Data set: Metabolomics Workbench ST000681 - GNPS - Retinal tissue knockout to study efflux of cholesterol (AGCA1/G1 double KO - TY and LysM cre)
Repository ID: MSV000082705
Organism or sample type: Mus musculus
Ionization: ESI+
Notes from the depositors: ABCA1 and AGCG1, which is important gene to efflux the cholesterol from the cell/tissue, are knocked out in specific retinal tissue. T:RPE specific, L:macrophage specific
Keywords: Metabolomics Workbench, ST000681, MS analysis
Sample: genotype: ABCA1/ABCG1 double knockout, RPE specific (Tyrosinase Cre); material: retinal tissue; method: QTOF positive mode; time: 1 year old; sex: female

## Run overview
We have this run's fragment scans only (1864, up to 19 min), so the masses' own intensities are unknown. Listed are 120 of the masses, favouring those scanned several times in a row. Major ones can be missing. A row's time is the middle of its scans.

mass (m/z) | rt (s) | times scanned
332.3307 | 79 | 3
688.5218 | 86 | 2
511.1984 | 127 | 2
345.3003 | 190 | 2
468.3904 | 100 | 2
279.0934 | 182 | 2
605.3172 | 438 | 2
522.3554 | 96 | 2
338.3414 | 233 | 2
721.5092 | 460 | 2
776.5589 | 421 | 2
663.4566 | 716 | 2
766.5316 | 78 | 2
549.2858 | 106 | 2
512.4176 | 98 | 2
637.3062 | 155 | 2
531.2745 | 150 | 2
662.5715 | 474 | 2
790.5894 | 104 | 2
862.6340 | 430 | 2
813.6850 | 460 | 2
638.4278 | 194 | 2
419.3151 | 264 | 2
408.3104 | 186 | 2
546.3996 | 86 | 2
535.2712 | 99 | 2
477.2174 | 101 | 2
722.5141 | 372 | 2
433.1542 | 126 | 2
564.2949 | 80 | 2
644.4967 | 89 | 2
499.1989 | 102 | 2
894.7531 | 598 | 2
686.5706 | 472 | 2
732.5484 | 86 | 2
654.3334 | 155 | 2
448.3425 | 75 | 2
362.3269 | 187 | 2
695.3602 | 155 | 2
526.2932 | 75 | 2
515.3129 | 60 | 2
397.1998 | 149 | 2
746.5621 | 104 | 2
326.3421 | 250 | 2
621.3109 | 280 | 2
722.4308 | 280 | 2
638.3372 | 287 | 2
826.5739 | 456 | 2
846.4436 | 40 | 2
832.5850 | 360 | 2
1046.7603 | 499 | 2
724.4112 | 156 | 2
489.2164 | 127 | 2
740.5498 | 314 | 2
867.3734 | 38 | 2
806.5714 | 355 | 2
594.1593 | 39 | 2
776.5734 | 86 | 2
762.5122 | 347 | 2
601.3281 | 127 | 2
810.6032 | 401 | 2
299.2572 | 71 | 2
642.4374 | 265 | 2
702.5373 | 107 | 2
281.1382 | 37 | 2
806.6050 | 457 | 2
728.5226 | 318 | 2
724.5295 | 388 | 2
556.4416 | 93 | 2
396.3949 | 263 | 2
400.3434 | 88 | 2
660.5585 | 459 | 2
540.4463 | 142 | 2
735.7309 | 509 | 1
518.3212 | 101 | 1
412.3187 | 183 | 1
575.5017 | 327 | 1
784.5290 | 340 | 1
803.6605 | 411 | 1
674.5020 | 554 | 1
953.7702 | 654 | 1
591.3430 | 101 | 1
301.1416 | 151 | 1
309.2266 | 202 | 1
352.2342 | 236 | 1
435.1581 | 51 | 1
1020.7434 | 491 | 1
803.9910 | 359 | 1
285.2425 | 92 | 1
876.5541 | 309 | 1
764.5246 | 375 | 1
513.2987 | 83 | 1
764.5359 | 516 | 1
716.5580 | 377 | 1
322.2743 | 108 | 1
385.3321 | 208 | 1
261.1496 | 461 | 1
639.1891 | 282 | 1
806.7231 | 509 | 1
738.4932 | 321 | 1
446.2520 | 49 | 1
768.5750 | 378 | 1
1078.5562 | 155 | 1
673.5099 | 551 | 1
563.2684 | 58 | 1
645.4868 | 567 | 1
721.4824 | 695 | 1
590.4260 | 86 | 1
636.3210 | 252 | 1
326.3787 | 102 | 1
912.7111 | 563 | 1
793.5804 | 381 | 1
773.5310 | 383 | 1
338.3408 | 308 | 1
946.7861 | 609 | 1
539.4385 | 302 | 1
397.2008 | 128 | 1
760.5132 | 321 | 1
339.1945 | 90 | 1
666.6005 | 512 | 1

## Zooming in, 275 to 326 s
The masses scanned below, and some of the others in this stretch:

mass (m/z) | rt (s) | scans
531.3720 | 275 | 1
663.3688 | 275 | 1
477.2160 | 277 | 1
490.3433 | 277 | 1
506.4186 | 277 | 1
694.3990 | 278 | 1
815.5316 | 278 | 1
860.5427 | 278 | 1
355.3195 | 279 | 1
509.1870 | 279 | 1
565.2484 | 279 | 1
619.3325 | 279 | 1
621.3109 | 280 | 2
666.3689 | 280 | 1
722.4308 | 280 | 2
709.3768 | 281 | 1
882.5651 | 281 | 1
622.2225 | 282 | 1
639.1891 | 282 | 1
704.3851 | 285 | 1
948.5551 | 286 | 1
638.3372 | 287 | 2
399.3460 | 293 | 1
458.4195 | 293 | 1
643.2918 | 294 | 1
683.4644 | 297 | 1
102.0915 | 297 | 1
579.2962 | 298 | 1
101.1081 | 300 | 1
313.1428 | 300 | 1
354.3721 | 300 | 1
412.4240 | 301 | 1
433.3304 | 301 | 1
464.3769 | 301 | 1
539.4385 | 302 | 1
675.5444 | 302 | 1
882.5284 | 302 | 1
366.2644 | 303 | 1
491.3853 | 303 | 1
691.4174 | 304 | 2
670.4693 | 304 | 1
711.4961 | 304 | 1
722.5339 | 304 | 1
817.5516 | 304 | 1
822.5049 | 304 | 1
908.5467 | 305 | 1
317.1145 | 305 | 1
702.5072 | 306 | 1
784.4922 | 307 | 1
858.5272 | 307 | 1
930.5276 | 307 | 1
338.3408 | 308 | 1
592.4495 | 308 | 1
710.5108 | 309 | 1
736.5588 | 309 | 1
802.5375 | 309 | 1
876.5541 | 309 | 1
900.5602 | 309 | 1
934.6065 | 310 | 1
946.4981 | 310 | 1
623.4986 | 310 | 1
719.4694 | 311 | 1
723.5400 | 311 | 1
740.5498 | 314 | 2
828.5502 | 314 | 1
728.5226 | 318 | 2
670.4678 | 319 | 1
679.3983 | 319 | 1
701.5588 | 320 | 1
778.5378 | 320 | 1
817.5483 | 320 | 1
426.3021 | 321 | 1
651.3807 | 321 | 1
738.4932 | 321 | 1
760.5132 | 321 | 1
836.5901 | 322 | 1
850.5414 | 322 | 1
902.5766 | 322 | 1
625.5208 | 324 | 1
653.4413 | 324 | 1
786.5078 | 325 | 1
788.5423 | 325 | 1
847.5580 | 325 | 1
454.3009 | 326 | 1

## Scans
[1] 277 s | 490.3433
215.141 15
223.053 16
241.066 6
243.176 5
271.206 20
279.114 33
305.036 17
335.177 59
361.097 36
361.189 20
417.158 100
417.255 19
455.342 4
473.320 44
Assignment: Best ion formula, uncertain: C29H49NO3P+. This scan alone may not settle the call.

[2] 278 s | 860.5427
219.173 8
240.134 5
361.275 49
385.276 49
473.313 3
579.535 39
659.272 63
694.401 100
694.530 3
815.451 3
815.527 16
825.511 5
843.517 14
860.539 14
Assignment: Best ion formula, uncertain: C48H79NO10P+.

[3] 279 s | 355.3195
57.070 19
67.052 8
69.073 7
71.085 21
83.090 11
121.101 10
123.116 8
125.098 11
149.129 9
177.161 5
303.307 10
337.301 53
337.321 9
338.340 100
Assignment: Fragments with one fitting formula: 121.101 C9H13+, 71.085 C5H11+, 57.070 C4H9+.

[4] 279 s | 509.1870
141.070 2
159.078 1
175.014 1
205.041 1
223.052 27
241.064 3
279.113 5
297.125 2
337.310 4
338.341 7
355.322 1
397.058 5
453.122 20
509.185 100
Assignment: Likely metal adduct ion. (p = 0.66)

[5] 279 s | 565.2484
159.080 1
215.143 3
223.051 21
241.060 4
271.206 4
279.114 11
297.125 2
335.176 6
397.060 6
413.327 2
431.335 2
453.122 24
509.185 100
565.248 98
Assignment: Best ion formula, uncertain: C29H43O7P2+. (p = 0.58).
Peak assignments: 565.248 precursor | 509.185 C25H35O7P2+ (C4H8 lost) | 453.122 C21H27O7P2+ (C8H16 lost) | 397.060 C17H19O7P2+ (C12H24 lost) | 279.114 C15H20O3P+ | 223.051 C11H12O3P+

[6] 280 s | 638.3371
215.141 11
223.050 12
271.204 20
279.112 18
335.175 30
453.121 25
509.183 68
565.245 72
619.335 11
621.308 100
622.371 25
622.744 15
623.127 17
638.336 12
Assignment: Best ion formula, uncertain: C33H54NO7P2+. (p = 0.59).
Ranked candidates for C33H50O7P2 [M+NH4]+: CC(C)(C)c1ccc(OP2OCC3(CO2)COP(=O)(Oc2ccc(C(C)(C)C)cc2C(C)(C)C)OC3)c(C(C)(C)C)c1 39% | something else 61%
Peak assignments: 638.336 precursor | 621.308 C33H51O7P2+ (NH3 lost) | 565.245 C29H43O7P2+ (C4H11N lost) | 509.183 C25H35O7P2+ (C8H19N lost) | 453.121 C21H27O7P2+ (C12H27N lost) | 279.112 C8H25O6P2+ | 223.050 C4H17O6P2+

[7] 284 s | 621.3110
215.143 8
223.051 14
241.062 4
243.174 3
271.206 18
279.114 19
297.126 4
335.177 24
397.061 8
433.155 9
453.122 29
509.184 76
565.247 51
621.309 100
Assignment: Ion C33H51O7P2+, likely [M+H]+ of C33H50O7P2; structure open. (p = 0.96). Likely class: Benzene and substituted derivatives.
Peak assignments: 621.309 precursor | 565.247 C29H43O7P2+ (C4H8 lost) | 509.184 C25H35O7P2+ (C8H16 lost) | 453.122 C21H27O7P2+ (C12H24 lost) | 433.155 C19H31O7P2+ (C14H20 lost) | 397.061 C17H19O7P2+ | 279.114 C15H20O3P+ | 271.206 C19H27O+ | 243.174 C17H23O+ | 241.062 C11H14O4P+ | 223.051 C11H12O3P+ | 215.143 C15H19O+

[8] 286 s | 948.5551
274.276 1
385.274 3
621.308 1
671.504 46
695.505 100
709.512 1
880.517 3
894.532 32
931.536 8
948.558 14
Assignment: Best ion formula, uncertain: C51H83NO13P+. (p = 0.78).
Peak assignments: 948.558 precursor | 931.536 C51H80O13P+ (NH3 lost)

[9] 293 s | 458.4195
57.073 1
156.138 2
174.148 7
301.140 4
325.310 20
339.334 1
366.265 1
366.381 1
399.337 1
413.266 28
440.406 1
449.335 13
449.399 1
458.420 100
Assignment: Best ion formula, uncertain: C27H56NO4+.

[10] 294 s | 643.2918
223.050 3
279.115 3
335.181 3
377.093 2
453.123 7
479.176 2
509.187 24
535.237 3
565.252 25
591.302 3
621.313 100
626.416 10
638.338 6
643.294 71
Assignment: Ion C33H50NaO7P2+, likely [M+Na]+ of C33H50O7P2; structure open.

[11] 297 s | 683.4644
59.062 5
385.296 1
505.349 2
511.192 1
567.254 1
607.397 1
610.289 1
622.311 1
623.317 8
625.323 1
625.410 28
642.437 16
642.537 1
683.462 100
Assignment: Best ion formula, uncertain: C36H69NaO8P+. Another ion of the same compound would help confirm this.

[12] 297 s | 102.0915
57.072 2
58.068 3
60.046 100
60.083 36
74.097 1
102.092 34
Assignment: Best ion formula, uncertain: C5H12NO+.

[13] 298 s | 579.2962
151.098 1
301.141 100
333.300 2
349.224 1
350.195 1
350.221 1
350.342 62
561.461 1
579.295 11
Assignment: Best ion formula, uncertain: C32H44NaO8+. This scan alone may not settle the call. (p = 0.83).
Peak assignments: 579.295 precursor | 301.141 C16H22NaO4+

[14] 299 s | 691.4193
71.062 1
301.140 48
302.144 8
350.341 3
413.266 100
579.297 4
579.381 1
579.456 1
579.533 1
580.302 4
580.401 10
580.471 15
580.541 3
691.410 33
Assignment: Ion C40H60NaO8+, likely [M+Na]+ of C40H60O8; structure open. (p = 0.93).
Ranked candidates for C40H60O8 [M+Na]+: CCC(C)C(=O)c1c(O)c(CC=C(C)C)c(O)c(C(CCCCC(C)C)c2c(O)c(CC=C(C)C)c(O)c(C(O)C(C)CC)c2O)c1O (in silico) 12% | something else 88%
Peak assignments: 691.410 precursor | 413.266 C24H38NaO4+ | 301.140 C16H22NaO4+

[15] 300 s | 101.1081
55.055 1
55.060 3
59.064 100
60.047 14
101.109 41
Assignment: Ion C5H13N2+, likely [M+H]+ of C5H12N2; structure open. Some main peaks are unassigned, so the spectrum may be mixed.

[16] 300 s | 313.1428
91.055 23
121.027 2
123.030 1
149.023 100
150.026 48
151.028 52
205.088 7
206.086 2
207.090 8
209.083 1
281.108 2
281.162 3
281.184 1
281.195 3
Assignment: Likely Benzyl butyl phthalate, CCCCOC(=O)c1ccccc1C(=O)OCc1ccccc1 or a close isomer (C19H20O4, [M+H]+). This scan alone may not settle the call. (p = 0.75).
Peak assignments: 149.023 C8H5O3+ (C11H16O lost) | 91.055 C7H7+

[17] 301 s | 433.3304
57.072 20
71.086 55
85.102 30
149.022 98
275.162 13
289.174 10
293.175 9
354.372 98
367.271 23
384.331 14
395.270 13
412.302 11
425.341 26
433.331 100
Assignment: Ion formula C27H45O4+; adduct and structure open. This scan alone may not settle the call.

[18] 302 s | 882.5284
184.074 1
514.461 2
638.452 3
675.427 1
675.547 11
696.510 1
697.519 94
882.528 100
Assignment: PS 44:11, C50H76NO10P, [M+H]+; phosphatidylserine by its class-specific fragments. Sum composition; the individual chains are not resolved.
Peak assignments: 882.528 precursor | 675.547 C49H71O+

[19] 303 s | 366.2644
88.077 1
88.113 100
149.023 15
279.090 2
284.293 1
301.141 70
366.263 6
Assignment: Best ion formula, uncertain: C21H36NO4+. This scan alone may not settle the call. (p = 0.83).
Peak assignments: 366.263 precursor | 149.023 C8H5O3+ | 88.113 C5H14N+

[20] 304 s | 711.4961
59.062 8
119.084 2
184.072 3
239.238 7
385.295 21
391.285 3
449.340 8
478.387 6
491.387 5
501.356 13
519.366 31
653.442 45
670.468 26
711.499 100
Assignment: Tentative formulas, best first: C42H67N2O7+, score 0.09.

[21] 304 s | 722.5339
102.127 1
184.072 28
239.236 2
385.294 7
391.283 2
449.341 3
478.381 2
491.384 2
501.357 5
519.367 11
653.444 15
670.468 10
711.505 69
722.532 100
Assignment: Best ion formula, uncertain: C38H77NO9P+.

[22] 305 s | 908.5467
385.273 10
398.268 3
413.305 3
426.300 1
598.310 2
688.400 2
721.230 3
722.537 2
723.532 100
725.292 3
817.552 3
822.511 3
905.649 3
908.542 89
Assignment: PS 46:12, C52H78NO10P, [M+H]+; phosphatidylserine by its class-specific fragments.
Peak assignments: 908.542 precursor | 385.273 C25H37O3+

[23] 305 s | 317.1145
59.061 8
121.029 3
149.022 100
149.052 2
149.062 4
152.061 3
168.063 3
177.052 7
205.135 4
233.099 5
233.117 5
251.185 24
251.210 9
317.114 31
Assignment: Best ion formula, uncertain: C16H22KO4+. This scan alone may not settle the call.

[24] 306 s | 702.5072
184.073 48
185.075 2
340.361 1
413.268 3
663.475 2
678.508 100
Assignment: Ion formula C38H73NO8P+; adduct and structure open.

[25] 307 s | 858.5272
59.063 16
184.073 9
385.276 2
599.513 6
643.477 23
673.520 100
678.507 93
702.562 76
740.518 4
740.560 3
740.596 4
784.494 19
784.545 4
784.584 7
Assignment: Lipid: PS 42:9 (C48H76NO10P, [M+H]+).
Peak assignments: 784.494 C45H71NO8P+ (C3H6O2 lost) | 673.520 C45H69O4+ (C3H8NO6P lost)

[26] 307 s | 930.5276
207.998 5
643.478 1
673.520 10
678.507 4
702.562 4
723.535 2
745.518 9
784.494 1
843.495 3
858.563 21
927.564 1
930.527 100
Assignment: Comes out with scan 22, and together they fit one molecule, C52H78NO10P, as [M+H]+ there and [M+Na]+ here. That would make the ion C52H78NNaO10P+.
Peak assignments: 930.527 precursor | 207.998 C3H8NNaO6P+

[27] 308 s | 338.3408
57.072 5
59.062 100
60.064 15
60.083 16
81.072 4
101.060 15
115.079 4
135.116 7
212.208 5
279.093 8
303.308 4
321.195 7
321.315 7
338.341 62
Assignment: Fragments with one fitting formula: 135.116 C10H15+, 101.060 C5H9O2+.

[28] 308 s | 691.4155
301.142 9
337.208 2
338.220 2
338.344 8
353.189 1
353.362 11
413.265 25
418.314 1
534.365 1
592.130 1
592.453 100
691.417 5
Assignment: Best ion formula, uncertain: C40H60NaO8+. This scan alone may not settle the call.

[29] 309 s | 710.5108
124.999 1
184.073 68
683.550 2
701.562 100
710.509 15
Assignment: Best ion formula, uncertain: C40H73NO7P+. Some main peaks are unassigned, so the spectrum may be mixed.

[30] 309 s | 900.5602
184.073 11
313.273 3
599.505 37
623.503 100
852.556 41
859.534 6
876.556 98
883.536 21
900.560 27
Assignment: Best ion formula, uncertain: C47H83NO13P+. (p = 0.78).
Peak assignments: 900.560 precursor | 883.536 C47H80O13P+ (NH3 lost) | 859.534 C45H80O13P+ (C2H3N lost) | 599.505 C39H67O4+ | 184.073 C5H15NO4P+

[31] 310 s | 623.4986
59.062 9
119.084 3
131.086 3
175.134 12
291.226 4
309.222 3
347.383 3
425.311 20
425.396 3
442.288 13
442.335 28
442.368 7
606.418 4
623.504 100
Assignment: Fragments with one fitting formula: 131.086 C10H11+.

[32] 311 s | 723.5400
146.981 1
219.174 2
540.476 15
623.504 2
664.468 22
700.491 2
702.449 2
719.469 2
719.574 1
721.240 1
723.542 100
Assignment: A weak lead: SM 34:2;O2, C39H77N2O6P, [M+Na]+. (p = 0.54).
Peak assignments: 723.542 precursor | 664.468 C36H68NNaO6P+ (C3H9N lost) | 219.174 C15H23O+

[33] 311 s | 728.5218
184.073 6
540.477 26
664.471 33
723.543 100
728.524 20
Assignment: Best ion formula, uncertain: C40H75NO8P+. This scan alone may not settle the call. Some main peaks are unassigned, so the spectrum may be mixed.

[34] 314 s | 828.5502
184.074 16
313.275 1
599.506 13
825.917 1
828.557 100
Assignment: Best ion formula, uncertain: C48H79NO8P+. This scan alone may not settle the call. (p = 0.66).
Peak assignments: 828.557 precursor | 313.275 C19H37O3+ | 184.074 C5H15NO4P+

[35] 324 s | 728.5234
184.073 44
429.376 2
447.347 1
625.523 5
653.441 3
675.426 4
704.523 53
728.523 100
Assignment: PC 32:3, C40H74NO8P, [M+H]+; phosphatidylcholine by its class-specific fragments.
Peak assignments: 728.523 precursor | 184.073 C5H15NO4P+

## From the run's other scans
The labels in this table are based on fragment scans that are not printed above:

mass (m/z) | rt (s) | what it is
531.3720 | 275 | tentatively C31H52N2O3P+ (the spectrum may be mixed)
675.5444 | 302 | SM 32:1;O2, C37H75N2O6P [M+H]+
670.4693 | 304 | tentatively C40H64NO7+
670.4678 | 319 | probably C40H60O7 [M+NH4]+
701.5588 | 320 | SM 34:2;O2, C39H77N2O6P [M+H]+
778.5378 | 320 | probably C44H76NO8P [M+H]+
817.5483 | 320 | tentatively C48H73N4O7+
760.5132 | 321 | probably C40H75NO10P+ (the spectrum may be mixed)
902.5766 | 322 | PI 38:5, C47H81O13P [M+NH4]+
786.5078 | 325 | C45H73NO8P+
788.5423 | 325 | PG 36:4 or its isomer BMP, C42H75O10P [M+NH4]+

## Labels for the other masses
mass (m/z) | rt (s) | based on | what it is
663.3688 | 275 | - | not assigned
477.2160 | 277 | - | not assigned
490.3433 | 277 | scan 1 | tentatively C29H49NO3P+
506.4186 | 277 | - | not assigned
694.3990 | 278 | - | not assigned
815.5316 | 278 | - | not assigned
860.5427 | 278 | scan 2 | tentatively C48H79NO10P+
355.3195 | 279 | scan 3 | not assigned
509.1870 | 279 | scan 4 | probably a metal adduct ion
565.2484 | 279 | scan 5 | tentatively C29H43O7P2+
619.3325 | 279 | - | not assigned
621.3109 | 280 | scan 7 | probably C33H50O7P2 [M+H]+
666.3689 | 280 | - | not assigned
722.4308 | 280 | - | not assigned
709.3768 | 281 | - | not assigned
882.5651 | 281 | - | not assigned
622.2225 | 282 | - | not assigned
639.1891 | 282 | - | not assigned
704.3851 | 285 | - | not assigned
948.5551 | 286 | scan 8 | tentatively C51H83NO13P+
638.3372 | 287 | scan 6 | tentatively C33H54NO7P2+
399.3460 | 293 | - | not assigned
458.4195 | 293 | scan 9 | tentatively C27H56NO4+
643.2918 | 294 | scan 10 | probably C33H50O7P2 [M+Na]+
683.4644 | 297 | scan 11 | tentatively C36H69NaO8P+
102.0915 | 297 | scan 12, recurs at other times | tentatively C5H12NO+ (perhaps background, or a peak's tail)
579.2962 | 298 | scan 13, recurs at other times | tentatively C32H44NaO8+ (perhaps background, or a peak's tail)
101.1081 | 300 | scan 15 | probably C5H12N2 [M+H]+ (the spectrum may be mixed)
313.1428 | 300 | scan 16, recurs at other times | likely Benzyl butyl phthalate or an isomer, C19H20O4 [M+H]+, usually a lab contaminant (perhaps background, or a peak's tail)
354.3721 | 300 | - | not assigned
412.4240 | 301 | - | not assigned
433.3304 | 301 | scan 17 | probably C27H45O4+
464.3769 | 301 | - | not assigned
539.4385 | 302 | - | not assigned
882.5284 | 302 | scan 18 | PS 44:11, C50H76NO10P [M+H]+
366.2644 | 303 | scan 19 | tentatively C21H36NO4+
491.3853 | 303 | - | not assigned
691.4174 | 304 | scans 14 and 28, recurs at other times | probably C40H60O8 [M+Na]+ (perhaps background, or a peak's tail)
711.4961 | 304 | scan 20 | not assigned
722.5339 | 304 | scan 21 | tentatively C38H77NO9P+
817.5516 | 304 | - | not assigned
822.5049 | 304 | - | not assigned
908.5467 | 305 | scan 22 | PS 46:12, C52H78NO10P [M+H]+
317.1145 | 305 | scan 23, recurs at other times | tentatively C16H22KO4+ (perhaps background, or a peak's tail)
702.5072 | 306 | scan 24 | probably C38H73NO8P+
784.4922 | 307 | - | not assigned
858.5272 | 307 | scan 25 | PS 42:9, C48H76NO10P [M+H]+
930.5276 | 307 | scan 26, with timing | probably [M+Na]+ of the molecule that gives 908.5467 (PS 46:12)
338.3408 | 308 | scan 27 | not assigned
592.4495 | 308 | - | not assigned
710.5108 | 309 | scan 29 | tentatively C40H73NO7P+ (the spectrum may be mixed)
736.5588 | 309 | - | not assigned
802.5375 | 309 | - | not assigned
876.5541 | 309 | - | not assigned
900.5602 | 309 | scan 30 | tentatively C47H83NO13P+
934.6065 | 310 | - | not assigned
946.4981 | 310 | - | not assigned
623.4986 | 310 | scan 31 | not assigned
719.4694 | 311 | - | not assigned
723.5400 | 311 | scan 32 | tentatively SM 34:2;O2, C39H77N2O6P [M+Na]+
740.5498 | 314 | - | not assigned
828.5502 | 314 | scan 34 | tentatively C48H79NO8P+
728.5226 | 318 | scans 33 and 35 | PC 32:3, C40H74NO8P [M+H]+
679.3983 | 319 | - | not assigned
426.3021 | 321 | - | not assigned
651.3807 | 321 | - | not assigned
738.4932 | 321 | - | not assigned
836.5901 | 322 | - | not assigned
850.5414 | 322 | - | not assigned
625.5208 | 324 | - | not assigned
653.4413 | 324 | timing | probably [M+H]+ of the molecule that gives 670.4678 (C40H60O7)
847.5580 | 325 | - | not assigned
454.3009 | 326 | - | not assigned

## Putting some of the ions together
- At 305 s, 2 masses probably come from one molecule, PS 46:12 (C52H78NO10P): 908.5467 [M+H]+ and 930.5276 [M+Na]+.
- At 319 s, 2 masses probably come from one molecule, C40H60O7: 670.4678 [M+NH4]+ and 653.4413 [M+H]+.